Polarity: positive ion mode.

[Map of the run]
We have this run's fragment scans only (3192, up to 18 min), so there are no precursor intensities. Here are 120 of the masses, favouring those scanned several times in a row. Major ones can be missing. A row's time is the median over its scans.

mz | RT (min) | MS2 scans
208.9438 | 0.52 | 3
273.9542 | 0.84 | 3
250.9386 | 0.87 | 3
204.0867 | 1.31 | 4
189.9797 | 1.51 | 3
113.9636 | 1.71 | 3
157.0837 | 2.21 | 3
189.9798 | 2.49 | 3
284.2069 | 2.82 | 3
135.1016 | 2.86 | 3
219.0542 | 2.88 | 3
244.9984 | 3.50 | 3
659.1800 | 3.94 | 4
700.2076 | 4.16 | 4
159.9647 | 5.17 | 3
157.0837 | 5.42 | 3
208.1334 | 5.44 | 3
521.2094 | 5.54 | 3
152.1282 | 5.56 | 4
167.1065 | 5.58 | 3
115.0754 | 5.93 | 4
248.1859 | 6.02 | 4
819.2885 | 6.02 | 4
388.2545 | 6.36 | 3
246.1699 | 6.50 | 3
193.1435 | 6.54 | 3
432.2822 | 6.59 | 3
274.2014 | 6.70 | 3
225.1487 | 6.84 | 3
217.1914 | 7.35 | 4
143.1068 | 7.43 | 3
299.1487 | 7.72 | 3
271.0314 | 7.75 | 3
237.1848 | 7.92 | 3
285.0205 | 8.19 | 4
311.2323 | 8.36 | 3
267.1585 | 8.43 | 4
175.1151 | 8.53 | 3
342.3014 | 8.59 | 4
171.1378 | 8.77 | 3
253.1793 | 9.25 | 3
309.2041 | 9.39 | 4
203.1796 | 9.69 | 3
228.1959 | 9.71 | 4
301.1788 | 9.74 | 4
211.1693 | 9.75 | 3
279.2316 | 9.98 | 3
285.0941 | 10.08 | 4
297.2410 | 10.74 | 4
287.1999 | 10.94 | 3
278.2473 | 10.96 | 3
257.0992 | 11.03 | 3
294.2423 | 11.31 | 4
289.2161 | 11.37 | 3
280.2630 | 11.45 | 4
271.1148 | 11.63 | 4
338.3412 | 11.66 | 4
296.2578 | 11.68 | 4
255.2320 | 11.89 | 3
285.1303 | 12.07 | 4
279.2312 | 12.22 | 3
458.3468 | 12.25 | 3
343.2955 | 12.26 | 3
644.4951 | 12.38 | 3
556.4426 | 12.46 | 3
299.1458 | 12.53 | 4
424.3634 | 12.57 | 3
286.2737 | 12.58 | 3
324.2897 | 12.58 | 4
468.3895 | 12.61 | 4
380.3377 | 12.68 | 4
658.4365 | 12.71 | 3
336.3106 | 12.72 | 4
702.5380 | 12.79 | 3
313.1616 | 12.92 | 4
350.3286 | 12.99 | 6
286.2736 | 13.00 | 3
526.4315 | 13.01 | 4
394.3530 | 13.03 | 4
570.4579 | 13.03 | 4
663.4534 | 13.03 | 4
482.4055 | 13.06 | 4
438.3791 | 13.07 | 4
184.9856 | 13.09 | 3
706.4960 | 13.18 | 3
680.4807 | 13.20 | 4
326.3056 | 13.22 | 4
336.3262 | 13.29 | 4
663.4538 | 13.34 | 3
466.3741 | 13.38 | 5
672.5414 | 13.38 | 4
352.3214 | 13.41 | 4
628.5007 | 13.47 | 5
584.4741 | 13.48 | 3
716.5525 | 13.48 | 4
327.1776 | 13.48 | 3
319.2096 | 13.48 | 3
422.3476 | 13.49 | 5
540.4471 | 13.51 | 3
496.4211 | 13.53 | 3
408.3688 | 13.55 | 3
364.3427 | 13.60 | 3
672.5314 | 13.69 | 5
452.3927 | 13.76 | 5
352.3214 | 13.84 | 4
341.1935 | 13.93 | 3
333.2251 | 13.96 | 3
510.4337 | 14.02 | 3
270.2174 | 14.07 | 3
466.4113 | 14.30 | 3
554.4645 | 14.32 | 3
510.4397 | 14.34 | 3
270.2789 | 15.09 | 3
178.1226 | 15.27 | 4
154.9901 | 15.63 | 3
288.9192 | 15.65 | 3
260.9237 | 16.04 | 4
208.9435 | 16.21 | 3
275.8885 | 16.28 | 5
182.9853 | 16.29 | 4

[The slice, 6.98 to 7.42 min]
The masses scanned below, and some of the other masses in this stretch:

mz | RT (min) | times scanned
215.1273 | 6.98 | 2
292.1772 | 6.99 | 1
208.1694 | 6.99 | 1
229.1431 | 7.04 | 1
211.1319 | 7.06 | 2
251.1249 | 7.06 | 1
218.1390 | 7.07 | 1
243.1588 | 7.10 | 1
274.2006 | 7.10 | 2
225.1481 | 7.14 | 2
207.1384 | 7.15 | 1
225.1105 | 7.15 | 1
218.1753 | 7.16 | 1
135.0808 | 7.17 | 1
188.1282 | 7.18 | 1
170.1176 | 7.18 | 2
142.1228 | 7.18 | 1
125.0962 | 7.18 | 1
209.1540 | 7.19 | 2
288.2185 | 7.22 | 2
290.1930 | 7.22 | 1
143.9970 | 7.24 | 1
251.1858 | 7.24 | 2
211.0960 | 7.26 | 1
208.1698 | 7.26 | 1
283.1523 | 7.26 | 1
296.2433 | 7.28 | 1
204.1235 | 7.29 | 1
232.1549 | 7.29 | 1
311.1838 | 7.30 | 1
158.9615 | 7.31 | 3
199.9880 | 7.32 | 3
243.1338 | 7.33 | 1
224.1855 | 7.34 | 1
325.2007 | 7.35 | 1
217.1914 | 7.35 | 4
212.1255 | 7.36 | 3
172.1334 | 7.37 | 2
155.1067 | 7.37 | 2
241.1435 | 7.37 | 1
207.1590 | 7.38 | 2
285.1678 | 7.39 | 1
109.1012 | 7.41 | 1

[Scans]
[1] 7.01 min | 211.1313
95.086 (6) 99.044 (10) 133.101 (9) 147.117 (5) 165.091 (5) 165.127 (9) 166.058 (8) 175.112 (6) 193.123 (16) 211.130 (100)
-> By mass alone: 147.117 C11H15+, 133.101 C10H13+, 95.086 C7H11+. No formula scored well. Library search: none.

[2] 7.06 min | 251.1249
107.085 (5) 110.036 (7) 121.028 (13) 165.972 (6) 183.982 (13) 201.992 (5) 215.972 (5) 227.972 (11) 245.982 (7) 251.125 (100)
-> Ion formula C12H20NaO4+; adduct and structure open. Another ion of the same compound would help confirm this.

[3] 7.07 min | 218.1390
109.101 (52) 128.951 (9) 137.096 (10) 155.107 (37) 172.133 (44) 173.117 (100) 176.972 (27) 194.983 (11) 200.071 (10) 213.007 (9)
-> Ion formula C10H20NO4+; adduct and structure open.
Peaks: 173.117: C9H17O3+ (loss of CH3NO) | 172.133: C9H18NO2+ (loss of CH2O2) | 155.107: C9H15O2+ (loss of CH5NO2) | 137.096: C9H13O+ | 109.101: C8H13+

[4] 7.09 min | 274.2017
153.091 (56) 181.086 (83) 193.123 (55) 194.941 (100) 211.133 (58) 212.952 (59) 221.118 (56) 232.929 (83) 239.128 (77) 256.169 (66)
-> Best ion formula, uncertain: C14H28NO4+. The call may need more than this one scan.

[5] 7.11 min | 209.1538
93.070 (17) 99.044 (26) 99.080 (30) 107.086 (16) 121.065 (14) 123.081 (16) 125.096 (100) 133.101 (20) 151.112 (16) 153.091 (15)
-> Ion formula C13H21O2+; adduct and structure open.
Peaks: 153.091: C9H13O2+ (loss of C4H8) | 151.112: C10H15O+ (loss of C3H6O) | 133.101: C10H13+ (loss of C3H8O2) | 125.096: C8H13O+ (loss of C5H8O) | 123.081: C8H11O+ (loss of C5H10O) | 121.065: C8H9O+ (loss of C5H12O) | 107.086: C8H11+ | 99.080: C6H11O+ | 99.044: C5H7O2+ | 93.070: C7H9+

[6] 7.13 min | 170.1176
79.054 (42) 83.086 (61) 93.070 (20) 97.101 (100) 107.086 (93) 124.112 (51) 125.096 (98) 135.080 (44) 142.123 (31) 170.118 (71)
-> Ion formula C9H16NO2+; adduct and structure open.
Peaks: 170.118: precursor | 142.123: C8H16NO+ (loss of CO) | 135.080: C9H11O+ (loss of H2O + NH3) | 125.096: C8H13O+ (loss of CH3NO) | 124.112: C8H14N+ (loss of CH2O2) | 107.086: C8H11+ (loss of CH5NO2) | 97.101: C7H13+ (loss of C2H3NO2) | 93.070: C7H9+ (loss of C2H7NO2) | 83.086: C6H11+ (loss of C3H5NO2) | 79.054: C6H7+ (loss of C3H9NO2)

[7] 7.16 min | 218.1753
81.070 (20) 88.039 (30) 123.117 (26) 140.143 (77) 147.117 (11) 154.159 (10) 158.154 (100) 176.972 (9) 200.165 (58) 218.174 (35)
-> Ion formula C11H24NO3+; adduct and structure open.
Peaks: 218.174: precursor | 200.165: C11H22NO2+ (loss of H2O) | 158.154: C9H20NO+ (loss of C2H4O2) | 154.159: C10H20N+ (loss of CH2O2 + H2O) | 147.117: C11H15+ | 140.143: C9H18N+ (loss of C2H6O3) | 123.117: C9H15+ | 88.039: C3H6NO2+ | 81.070: C6H9+

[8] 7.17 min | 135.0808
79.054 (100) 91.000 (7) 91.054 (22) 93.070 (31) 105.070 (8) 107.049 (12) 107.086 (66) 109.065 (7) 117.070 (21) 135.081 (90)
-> Ion formula C9H11O+; adduct and structure open.
Peaks: 135.081: precursor | 117.070: C9H9+ (loss of H2O) | 109.065: C7H9O+ (loss of C2H2) | 107.086: C8H11+ (loss of CO) | 107.049: C7H7O+ (loss of C2H4) | 105.070: C8H9+ (loss of CH2O) | 93.070: C7H9+ (loss of C2H2O) | 91.054: C7H7+ (loss of C2H4O) | 79.054: C6H7+ (loss of C3H4O)

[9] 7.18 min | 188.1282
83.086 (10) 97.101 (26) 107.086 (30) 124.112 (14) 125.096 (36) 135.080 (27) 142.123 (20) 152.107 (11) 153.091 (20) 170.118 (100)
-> Tentatively 9-amino-9-oxononanoic acid, NC(=O)CCCCCCCC(=O)O (C9H17NO3, [M+H]+). Class: Fatty Acyls.
Peaks: 170.118: C9H16NO2+ (loss of H2O) | 153.091: C9H13O2+ (loss of H2O + NH3) | 152.107: C9H14NO+ (loss of 2 H2O) | 142.123: C8H16NO+ (loss of CH2O2) | 135.080: C9H11O+ (loss of 2 H2O + NH3) | 125.096: C8H13O+ (loss of CH5NO2) | 124.112: C8H14N+ (loss of CH2O2 + H2O) | 107.086: C8H11+ | 97.101: C7H13+ (loss of C2H5NO3) | 83.086: C6H11+
Structure candidates for C9H17NO3 [M+H]+, most likely first: 9-amino-9-oxononanoic acid, NC(=O)CCCCCCCC(=O)O 53% | 8-amino-7-oxononanoic acid, CC(N)C(=O)CCCCCC(=O)O 7% | 8-amino-2-methyl-8-oxooctanoic acid, CC(CCCCCC(N)=O)C(=O)O 5% | other 35%

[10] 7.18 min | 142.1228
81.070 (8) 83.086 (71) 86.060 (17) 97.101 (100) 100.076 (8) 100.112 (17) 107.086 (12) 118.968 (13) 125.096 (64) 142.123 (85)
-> Ion formula C8H16NO+; adduct and structure open. May be an in-source fragment.
Peaks: 142.123: precursor | 125.096: C8H13O+ (loss of NH3) | 107.086: C8H11+ (loss of H2O + NH3) | 100.112: C6H14N+ (loss of C2H2O) | 100.076: C5H10NO+ (loss of C3H6) | 97.101: C7H13+ (loss of CH3NO) | 86.060: C4H8NO+ (loss of C4H8) | 83.086: C6H11+ (loss of C2H5NO) | 81.070: C6H9+ (loss of C2H7NO)

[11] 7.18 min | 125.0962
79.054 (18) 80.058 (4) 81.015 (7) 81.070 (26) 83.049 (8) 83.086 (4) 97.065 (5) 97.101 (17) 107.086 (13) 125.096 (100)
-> Ion formula C8H13O+; adduct and structure open. May be an in-source fragment.
Peaks: 125.096: precursor | 107.086: C8H11+ (loss of H2O) | 97.101: C7H13+ (loss of CO) | 97.065: C6H9O+ (loss of C2H4) | 83.086: C6H11+ (loss of C2H2O) | 83.049: C5H7O+ (loss of C3H6) | 81.070: C6H9+ (loss of C2H4O) | 79.054: C6H7+ (loss of C2H6O)

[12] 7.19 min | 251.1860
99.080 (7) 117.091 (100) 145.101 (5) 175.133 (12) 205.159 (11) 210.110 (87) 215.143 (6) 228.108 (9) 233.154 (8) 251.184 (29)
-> Best ion formula, uncertain: C12H27O5+.
Peaks: 251.184: precursor | 175.133: C9H19O3+ (loss of C3H8O2) | 117.091: C6H13O2+ | 99.080: C6H11O+

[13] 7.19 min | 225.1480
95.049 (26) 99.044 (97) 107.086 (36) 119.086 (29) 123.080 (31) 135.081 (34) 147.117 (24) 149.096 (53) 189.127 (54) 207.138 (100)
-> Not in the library, but it fragments like 7-methylidene-10-oxo-4-propan-2-ylundec-5-enoic acid (C=C(C=CC(CCC(=O)O)C(C)C)CCC(C)=O) offset by -28.0313 = -C2H4. Ion C13H21O3+, neutral C13H20O3. The formula is firmer than the structure.
Peaks: 207.138: C13H19O2+ (loss of H2O) | 189.127: C13H17O+ (loss of 2 H2O) | 149.096: C10H13O+ (loss of C3H8O2) | 147.117: C11H15+ (loss of C2H6O3) | 123.080: C8H11O+ | 119.086: C9H11+ | 107.086: C8H11+ | 99.044: C5H7O2+ | 95.049: C6H7O+

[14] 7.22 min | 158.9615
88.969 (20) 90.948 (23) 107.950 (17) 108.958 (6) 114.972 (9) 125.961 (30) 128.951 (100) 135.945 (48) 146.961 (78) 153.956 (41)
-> Likely salt cluster ion.

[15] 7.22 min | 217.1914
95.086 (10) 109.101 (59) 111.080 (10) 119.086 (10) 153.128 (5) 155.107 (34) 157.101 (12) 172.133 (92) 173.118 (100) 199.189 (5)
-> Possibly a dimer of the ion at 109.101. Losses from the precursor: C2H7N to 172.133. By mass alone: 172.133 C9H18NO2+, 109.101 C8H13+, 95.086 C7H11+. No formula scored well. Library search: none.

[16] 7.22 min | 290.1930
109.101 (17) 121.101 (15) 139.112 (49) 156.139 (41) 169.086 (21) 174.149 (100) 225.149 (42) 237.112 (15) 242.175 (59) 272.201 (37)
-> By mass alone: 121.101 C9H13+, 109.101 C8H13+. No formula scored well. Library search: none.

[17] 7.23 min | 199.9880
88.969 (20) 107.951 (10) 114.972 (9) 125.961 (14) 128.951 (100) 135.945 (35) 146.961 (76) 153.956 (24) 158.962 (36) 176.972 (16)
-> Likely inorganic or metal-containing ion.

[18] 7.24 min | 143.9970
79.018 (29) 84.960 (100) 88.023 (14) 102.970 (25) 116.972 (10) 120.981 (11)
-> Probably not a sample metabolite as such: calcium adduct ion, CaC3H6NO3+.

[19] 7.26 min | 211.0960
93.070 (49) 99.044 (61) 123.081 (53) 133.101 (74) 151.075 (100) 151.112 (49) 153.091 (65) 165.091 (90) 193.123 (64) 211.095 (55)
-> Losses from the precursor: CH2O2 to 165.091, C2H4O2 to 151.075. By mass alone: 151.112 C10H15O+, 133.101 C10H13+, 93.070 C7H9+. No formula scored well. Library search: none.

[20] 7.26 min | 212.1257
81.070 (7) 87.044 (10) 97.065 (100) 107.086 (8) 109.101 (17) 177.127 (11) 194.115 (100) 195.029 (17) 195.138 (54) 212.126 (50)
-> Best ion formula, uncertain: C9H19NNaO3+. This scan alone may not settle the call.
Peaks: 212.126: precursor | 194.115: C9H17NNaO2+ (loss of H2O) | 109.101: C8H13+ | 107.086: C8H11+ | 97.065: C6H9O+ | 87.044: C4H7O2+ | 81.070: C6H9+

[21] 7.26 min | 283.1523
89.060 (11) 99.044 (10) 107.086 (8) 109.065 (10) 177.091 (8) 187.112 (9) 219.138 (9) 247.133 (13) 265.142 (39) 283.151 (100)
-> Ion C13H24NaO5+, likely [M+Na]+ of C13H24O5; structure open. This scan alone may not settle the call.
Peaks: 283.151: precursor | 265.142: C13H22NaO4+ (loss of H2O) | 187.112: C13H15O+ | 177.091: C11H13O2+ | 109.065: C7H9O+ | 107.086: C8H11+ | 99.044: C5H7O2+ | 89.060: C4H9O2+

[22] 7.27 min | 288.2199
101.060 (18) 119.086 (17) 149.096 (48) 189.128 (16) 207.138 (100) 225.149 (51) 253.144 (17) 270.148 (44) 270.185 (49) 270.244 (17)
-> No formula scored well. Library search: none.

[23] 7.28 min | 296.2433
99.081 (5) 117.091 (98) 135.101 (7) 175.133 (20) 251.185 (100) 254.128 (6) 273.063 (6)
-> Tentatively CCOCC(C)OCC(C)OCC(C)OCC(C)O (C14H30O5, [M+NH4]+). Class: Organooxygen compounds.
Peaks: 251.185: C12H27O5+ (loss of C2H7N) | 135.101: C6H15O3+ | 117.091: C6H13O2+ | 99.081: C6H11O+
Structure candidates for C14H30O5 [M+NH4]+, most likely first: CCOCC(C)OCC(C)OCC(C)OCC(C)O 62% | 2-[2-[2-(2-ethoxypropoxy)propoxy]propoxy]propan-1-ol, CCOC(C)COC(C)COC(C)COC(C)CO 6% | other 32%

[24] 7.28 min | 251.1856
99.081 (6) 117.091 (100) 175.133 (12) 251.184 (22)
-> Ion formula C12H27O5+; adduct and structure open. Class: Organooxygen compounds.
Peaks: 251.184: precursor | 175.133: C9H19O3+ (loss of C3H8O2) | 117.091: C6H13O2+ | 99.081: C6H11O+

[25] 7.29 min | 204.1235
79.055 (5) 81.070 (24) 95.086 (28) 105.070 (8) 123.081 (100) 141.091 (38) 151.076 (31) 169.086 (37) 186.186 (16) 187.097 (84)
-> Ion formula C9H18NO4+; adduct and structure open.
Peaks: 187.097: C9H15O4+ (loss of NH3) | 169.086: C9H13O3+ (loss of H2O + NH3) | 151.076: C9H11O2+ (loss of 2 H2O + NH3) | 141.091: C8H13O2+ (loss of CH5NO2) | 123.081: C8H11O+ | 105.070: C8H9+ | 95.086: C7H11+ | 81.070: C6H9+ | 79.055: C6H7+

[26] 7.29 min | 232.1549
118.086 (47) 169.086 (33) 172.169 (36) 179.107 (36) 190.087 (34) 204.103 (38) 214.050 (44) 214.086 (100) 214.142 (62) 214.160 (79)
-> Best ion formula, uncertain: C11H22NO4+. This scan alone may not settle the call.

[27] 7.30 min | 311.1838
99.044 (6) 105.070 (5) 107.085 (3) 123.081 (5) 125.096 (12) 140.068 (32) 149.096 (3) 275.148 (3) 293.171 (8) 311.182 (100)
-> By mass alone: 125.096 C8H13O+, 107.085 C8H11+, 105.070 C8H9+, 99.044 C5H7O2+. No formula scored well. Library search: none.

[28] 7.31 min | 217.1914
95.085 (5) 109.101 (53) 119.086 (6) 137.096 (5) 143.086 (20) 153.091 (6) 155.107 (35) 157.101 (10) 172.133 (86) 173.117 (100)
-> Possibly a dimer of the ion at 109.101. Losses from the precursor: C2H7N to 172.133. By mass alone: 109.101 C8H13+. No formula scored well. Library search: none.

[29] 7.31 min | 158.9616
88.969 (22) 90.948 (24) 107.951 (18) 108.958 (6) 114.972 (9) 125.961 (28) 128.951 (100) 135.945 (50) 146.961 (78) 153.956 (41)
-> Likely salt cluster ion.

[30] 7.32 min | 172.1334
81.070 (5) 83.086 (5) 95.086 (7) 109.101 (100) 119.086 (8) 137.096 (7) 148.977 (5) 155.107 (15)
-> Ion formula C9H18NO2+; adduct and structure open.
Peaks: 155.107: C9H15O2+ (loss of NH3) | 137.096: C9H13O+ (loss of H2O + NH3) | 119.086: C9H11+ (loss of 2 H2O + NH3) | 109.101: C8H13+ (loss of CH5NO2) | 95.086: C7H11+ (loss of C2H7NO2) | 83.086: C6H11+ (loss of C3H7NO2) | 81.070: C6H9+ (loss of C3H9NO2)

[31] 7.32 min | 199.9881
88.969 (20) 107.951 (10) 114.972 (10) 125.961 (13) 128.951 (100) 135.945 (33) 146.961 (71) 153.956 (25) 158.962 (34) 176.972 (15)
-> Likely inorganic or metal-containing ion.

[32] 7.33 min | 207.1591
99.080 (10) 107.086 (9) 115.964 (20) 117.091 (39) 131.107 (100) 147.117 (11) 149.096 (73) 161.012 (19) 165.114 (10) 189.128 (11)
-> Ion C10H23O4+, likely [M+H]+ of C10H22O4; structure open. Class: Organooxygen compounds.
Peaks: 131.107: C7H15O2+ (loss of C3H8O2) | 117.091: C6H13O2+ (loss of C4H10O2) | 107.086: C8H11+ | 99.080: C6H11O+

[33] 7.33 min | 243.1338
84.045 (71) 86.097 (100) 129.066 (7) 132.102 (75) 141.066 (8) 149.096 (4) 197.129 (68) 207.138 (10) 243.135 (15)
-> Ion C11H19N2O4+, likely [M+H]+ of C11H18N2O4; structure open. Class: Carboxylic acids and derivatives.
Peaks: 243.135: precursor | 197.129: C10H17N2O2+ (loss of CH2O2) | 149.096: C10H13O+ (loss of CH6N2O3) | 141.066: C6H9N2O2+ | 132.102: C6H14NO2+ | 129.066: C5H9N2O2+ | 86.097: C5H12N+ | 84.045: C4H6NO+
Structure candidates for C11H18N2O4 [M+H]+, most likely first: Pyroglutamylleucine, CC(C)CC(NC(=O)C1CCC(=O)N1)C(=O)O 13% | CC(C)CC1NC(=O)C(CCC(=O)O)NC1=O 3% | other 84%

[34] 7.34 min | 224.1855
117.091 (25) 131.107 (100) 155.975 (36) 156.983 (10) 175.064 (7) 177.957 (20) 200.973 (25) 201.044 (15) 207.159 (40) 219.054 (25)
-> Comes out with scan 32, and the two masses fit one molecule, C10H22O4, as [M+H]+ there and [M+NH4]+ here. So this ion is probably C10H26NO4+.
Peaks: 207.159: C10H23O4+ (loss of NH3) | 131.107: C7H15O2+ | 117.091: C6H13O2+

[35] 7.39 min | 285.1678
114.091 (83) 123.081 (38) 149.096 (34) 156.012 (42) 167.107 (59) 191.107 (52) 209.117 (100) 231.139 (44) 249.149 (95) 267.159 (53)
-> Ion C15H25O5+, likely [M+H]+ of C15H24O5; structure open.
Peaks: 267.159: C15H23O4+ (loss of H2O) | 249.149: C15H21O3+ (loss of 2 H2O) | 231.139: C15H19O2+ (loss of 3 H2O) | 209.117: C12H17O3+ (loss of C3H8O2) | 191.107: C12H15O2+ | 167.107: C10H15O2+ | 149.096: C10H13O+ | 123.081: C8H11O+
Structure candidates for C15H24O5 [M+H]+, most likely first: Dihydroartemisinin, CC1CCC2C(C)C(O)OC3OC4(C)CCC1C32OO4 36% | other 64%

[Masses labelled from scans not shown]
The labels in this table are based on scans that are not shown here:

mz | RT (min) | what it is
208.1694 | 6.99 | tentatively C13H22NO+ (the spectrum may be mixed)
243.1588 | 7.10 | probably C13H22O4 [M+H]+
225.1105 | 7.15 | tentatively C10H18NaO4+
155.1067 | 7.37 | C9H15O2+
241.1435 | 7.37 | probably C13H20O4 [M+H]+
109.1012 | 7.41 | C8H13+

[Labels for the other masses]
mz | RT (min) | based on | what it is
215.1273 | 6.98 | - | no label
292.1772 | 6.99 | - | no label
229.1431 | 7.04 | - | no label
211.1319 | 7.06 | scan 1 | no label
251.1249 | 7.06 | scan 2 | probably C12H20NaO4+
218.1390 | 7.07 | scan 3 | C10H20NO4+
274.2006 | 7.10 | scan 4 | tentatively C14H28NO4+
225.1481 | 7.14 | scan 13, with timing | probably [M+H-H2O]+ of the molecule that gives 243.1588 (C13H22O4)
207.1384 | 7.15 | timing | probably [M+H-2H2O]+ of the molecule that gives 243.1588 (C13H22O4)
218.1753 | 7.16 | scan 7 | C11H24NO3+
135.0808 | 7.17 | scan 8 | C9H11O+
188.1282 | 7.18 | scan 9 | tentatively 9-amino-9-oxononanoic acid, C9H17NO3 [M+H]+
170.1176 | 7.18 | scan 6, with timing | probably [M+H-H2O]+ of the molecule that gives 188.1282 (tentatively 9-amino-9-oxononanoic acid)
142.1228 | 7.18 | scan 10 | C8H16NO+
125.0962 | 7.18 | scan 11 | C8H13O+
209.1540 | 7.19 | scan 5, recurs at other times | C13H21O2+ (perhaps background, or a peak's tail)
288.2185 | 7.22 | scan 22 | no label
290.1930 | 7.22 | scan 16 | no label
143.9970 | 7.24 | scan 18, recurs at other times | probably a calcium adduct ion (perhaps background, or a peak's tail)
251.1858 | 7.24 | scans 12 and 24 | tentatively C12H27O5+
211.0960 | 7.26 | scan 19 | no label
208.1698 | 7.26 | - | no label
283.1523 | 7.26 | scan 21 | probably C13H24O5 [M+Na]+
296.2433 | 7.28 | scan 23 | tentatively CCOCC(C)OCC(C)OCC(C)OCC(C)O, C14H30O5 [M+NH4]+, usually a lab contaminant
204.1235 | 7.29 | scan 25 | C9H18NO4+
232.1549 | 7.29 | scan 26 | tentatively C11H22NO4+
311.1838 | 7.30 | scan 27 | no label
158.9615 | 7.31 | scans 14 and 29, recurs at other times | probably a salt cluster ion (perhaps background, or a peak's tail)
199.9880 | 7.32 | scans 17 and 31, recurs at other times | probably an inorganic or metal-containing ion (perhaps background, or a peak's tail)
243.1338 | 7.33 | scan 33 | probably C11H18N2O4 [M+H]+
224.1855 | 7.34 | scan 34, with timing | probably [M+NH4]+ of the molecule that gives 207.1590 (C10H22O4)
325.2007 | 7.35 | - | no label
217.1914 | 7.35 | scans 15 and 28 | no label
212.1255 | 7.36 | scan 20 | tentatively C9H19NNaO3+
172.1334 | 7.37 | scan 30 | C9H18NO2+
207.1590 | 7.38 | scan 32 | probably C10H22O4 [M+H]+
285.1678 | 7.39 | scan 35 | probably C15H24O5 [M+H]+

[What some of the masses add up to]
- At 7.10 min, 3 masses probably come from one molecule, C13H22O4: 243.1588 [M+H]+, 225.1481 [M+H-H2O]+ and 207.1384 [M+H-2H2O]+.
- At 7.18 min, 2 masses probably come from one molecule, tentatively 9-amino-9-oxononanoic acid (C9H17NO3): 188.1282 [M+H]+ and 170.1176 [M+H-H2O]+.
- At 7.38 min, 2 masses probably come from one molecule, C10H22O4: 207.1590 [M+H]+ and 224.1855 [M+NH4]+.